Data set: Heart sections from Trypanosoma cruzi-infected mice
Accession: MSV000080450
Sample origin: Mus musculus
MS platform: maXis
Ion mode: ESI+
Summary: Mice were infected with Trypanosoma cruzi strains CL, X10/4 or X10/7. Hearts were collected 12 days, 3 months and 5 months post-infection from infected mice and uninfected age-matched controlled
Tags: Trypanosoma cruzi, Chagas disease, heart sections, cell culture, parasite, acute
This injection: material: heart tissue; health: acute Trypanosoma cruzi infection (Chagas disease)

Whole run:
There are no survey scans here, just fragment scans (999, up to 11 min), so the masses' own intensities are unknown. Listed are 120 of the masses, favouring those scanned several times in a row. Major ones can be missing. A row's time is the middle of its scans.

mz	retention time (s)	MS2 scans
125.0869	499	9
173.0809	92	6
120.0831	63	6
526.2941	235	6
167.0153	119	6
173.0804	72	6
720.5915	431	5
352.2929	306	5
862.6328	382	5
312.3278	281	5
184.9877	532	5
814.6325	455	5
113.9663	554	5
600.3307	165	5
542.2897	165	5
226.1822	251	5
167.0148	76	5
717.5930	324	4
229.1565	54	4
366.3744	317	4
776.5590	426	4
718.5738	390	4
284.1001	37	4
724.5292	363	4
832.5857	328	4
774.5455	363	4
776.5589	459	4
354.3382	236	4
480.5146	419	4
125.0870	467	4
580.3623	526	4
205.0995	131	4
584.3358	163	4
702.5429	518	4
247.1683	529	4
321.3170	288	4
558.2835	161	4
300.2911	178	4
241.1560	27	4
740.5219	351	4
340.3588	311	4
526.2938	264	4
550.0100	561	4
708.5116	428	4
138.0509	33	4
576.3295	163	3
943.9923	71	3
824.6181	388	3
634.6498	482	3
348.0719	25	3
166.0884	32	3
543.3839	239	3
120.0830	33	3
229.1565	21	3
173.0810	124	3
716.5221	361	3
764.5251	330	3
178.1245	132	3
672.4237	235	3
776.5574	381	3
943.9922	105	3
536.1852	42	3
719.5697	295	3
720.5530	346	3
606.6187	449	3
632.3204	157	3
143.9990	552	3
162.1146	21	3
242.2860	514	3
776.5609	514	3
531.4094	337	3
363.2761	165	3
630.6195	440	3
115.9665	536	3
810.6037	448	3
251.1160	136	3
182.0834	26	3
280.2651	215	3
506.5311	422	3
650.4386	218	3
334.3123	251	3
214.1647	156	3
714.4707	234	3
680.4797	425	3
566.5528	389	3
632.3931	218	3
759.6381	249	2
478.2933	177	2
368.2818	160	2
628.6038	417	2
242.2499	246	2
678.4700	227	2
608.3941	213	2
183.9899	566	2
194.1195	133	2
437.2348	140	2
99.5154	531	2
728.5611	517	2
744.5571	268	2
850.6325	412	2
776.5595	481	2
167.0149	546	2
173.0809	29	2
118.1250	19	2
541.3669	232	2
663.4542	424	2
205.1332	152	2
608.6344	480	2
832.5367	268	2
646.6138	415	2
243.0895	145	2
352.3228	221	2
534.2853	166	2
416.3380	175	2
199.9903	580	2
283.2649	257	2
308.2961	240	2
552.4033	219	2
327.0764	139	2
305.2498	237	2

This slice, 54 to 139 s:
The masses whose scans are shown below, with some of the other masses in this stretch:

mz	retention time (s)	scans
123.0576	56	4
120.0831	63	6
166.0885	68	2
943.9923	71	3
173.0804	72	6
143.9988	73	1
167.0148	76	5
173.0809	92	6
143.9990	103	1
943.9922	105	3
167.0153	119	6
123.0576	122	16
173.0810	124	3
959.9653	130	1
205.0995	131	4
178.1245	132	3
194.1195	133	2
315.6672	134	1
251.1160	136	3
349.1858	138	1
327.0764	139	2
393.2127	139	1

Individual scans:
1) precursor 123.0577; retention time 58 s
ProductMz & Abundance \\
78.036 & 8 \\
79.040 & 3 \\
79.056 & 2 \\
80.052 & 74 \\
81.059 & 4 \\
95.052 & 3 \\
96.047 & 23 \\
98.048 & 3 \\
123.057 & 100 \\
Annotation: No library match. No confident formula. Losses from the precursor: HCN to 96.047, HNCO to 80.052, CH3NO to 78.036.

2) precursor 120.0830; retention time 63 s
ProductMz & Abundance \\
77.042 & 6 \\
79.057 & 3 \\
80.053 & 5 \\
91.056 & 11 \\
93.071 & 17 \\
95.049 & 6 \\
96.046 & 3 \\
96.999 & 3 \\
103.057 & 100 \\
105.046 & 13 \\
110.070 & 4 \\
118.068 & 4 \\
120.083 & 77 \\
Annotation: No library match. No confident formula. Losses from the precursor: NH3 to 103.057, HCN to 93.071. By mass alone: 93.071 C7H9+.

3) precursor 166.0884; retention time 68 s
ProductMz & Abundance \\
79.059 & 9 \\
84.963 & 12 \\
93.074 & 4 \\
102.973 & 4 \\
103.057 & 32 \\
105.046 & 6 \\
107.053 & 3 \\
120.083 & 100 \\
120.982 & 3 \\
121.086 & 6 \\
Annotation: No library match. Candidate ion formulas, none certain: C6H16NO2S+ 0.41. Losses from the precursor: CH2O2 to 120.083.

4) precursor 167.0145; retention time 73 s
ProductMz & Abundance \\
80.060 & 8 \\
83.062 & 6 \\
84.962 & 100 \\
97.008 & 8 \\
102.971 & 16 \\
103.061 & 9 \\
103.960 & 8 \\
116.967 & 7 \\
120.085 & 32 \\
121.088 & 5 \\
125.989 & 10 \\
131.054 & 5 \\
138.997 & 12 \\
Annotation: Reads as inorganic or metal-containing ion.

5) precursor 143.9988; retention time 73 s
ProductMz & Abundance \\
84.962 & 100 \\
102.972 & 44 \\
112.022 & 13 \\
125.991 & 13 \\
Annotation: Reads as inorganic or metal-containing ion. This scan alone may not settle the call.

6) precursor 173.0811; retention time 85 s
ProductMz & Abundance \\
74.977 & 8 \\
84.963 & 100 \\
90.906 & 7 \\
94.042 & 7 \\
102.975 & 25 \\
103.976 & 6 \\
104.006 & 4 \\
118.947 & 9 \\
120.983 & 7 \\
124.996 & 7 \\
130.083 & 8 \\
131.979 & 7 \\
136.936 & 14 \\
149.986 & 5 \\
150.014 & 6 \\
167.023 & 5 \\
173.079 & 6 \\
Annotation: Reads as inorganic or metal-containing ion.

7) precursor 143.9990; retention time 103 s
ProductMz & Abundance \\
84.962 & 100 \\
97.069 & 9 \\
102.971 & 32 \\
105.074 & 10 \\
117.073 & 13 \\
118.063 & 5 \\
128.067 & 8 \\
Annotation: Reads as inorganic or metal-containing ion.

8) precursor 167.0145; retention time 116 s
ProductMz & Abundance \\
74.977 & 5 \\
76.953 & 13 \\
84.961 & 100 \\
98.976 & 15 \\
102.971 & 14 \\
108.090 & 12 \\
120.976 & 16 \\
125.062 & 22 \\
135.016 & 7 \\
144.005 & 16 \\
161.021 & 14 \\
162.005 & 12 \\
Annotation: Likely calcium adduct ion: CaC5H7N2O2+. This scan alone may not settle the call.

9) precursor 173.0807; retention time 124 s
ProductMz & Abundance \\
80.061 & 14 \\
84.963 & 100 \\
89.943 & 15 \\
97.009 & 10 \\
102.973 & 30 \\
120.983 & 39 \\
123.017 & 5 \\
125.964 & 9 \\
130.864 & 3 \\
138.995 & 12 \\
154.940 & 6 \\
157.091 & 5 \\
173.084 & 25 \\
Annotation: Reads as inorganic or metal-containing ion.

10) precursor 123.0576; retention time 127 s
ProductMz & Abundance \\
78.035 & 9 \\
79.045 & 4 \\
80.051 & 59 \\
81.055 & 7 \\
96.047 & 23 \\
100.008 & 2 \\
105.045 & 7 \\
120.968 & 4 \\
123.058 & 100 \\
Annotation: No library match. No confident formula. Losses from the precursor: HCN to 96.047, HNCO to 80.051. By mass alone: 78.035 C5H4N+.

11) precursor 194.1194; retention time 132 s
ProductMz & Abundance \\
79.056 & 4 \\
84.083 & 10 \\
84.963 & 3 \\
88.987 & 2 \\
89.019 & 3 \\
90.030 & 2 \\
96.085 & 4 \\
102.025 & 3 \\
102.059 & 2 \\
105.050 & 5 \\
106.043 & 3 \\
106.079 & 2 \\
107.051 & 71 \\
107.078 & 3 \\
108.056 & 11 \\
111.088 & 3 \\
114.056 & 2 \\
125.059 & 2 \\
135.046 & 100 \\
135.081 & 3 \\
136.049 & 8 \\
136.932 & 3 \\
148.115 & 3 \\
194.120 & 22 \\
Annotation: Ion formula C11H16NO2+; adduct and structure open. This scan alone may not settle the call. Some main peaks are unassigned, so the spectrum may be mixed.

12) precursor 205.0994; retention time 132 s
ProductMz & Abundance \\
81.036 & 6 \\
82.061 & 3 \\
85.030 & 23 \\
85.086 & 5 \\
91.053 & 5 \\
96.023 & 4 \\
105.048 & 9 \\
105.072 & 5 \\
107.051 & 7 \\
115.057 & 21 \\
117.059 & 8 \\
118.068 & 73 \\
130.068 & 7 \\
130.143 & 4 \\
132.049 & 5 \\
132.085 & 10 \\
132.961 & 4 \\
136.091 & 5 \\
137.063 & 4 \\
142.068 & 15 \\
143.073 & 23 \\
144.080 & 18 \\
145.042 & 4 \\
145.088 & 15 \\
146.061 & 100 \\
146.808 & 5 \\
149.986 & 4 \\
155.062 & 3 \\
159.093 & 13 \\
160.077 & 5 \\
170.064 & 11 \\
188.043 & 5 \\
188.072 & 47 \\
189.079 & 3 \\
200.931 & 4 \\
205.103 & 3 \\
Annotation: Tentatively Tryptophan, NC(Cc1c[nH]c2ccccc12)C(=O)O (C11H12N2O2, [M+H]+). This scan alone may not settle the call.
Fragment ions: m/z 91.053 C7H7+; m/z 144.080 C10H10N+ loss of CH3NO2; m/z 146.061 C9H8NO+ loss of C2H5NO; m/z 159.093 C10H11N2+ loss of CH2O2; m/z 160.077 C10H10NO+ loss of CH3NO; m/z 188.072 C11H10NO2+ loss of NH3
Ranked candidates for C11H12N2O2 [M+H]+: Tryptophan, NC(Cc1c[nH]c2ccccc12)C(=O)O 55%; other 45%

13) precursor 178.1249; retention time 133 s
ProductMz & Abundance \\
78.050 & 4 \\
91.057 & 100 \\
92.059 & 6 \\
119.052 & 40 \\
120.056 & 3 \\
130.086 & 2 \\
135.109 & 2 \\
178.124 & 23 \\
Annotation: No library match. Candidate ion formulas, none certain: C8H20NOS+ 0.22. Losses from the precursor: C3H9N to 119.052.

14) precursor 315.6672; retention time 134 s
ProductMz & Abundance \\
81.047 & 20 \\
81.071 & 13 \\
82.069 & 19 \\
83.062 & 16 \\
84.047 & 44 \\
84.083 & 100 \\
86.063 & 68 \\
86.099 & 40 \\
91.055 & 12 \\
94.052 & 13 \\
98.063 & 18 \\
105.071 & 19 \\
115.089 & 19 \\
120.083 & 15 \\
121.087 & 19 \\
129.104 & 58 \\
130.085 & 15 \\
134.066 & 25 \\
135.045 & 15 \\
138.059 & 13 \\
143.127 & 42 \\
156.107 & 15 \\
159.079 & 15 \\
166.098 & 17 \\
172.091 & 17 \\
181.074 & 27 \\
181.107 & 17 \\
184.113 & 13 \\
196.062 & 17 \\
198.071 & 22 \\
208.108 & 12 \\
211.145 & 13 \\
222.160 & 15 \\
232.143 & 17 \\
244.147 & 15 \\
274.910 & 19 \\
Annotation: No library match. No confident formula. By mass alone: 91.055 C7H7+, 81.071 C6H9+.

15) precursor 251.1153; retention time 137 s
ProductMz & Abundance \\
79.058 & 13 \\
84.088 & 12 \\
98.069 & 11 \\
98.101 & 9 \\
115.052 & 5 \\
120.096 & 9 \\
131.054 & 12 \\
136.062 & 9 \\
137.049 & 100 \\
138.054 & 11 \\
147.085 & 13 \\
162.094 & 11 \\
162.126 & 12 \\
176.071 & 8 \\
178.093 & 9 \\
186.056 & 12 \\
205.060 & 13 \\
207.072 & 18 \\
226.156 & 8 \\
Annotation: Ion formula C11H15N4O3+; adduct and structure open. This scan alone may not settle the call.

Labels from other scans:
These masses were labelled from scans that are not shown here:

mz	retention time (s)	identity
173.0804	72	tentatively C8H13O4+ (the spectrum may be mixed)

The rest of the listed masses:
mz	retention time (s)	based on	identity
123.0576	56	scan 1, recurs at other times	unknown (perhaps background, or a peak's tail)
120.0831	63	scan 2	unknown
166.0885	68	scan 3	unknown
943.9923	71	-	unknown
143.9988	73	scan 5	probably an inorganic or metal-containing ion
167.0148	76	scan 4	probably an inorganic or metal-containing ion
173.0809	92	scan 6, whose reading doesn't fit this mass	unknown
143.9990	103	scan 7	probably an inorganic or metal-containing ion
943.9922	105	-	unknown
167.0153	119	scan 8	probably a calcium adduct ion
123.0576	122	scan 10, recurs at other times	unknown (perhaps background, or a peak's tail)
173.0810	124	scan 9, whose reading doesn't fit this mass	unknown
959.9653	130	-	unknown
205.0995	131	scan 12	tentatively Tryptophan, C11H12N2O2 [M+H]+
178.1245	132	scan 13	unknown
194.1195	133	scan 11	probably C11H16NO2+ (the spectrum may be mixed)
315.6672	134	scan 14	unknown
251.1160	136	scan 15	probably C11H15N4O3+
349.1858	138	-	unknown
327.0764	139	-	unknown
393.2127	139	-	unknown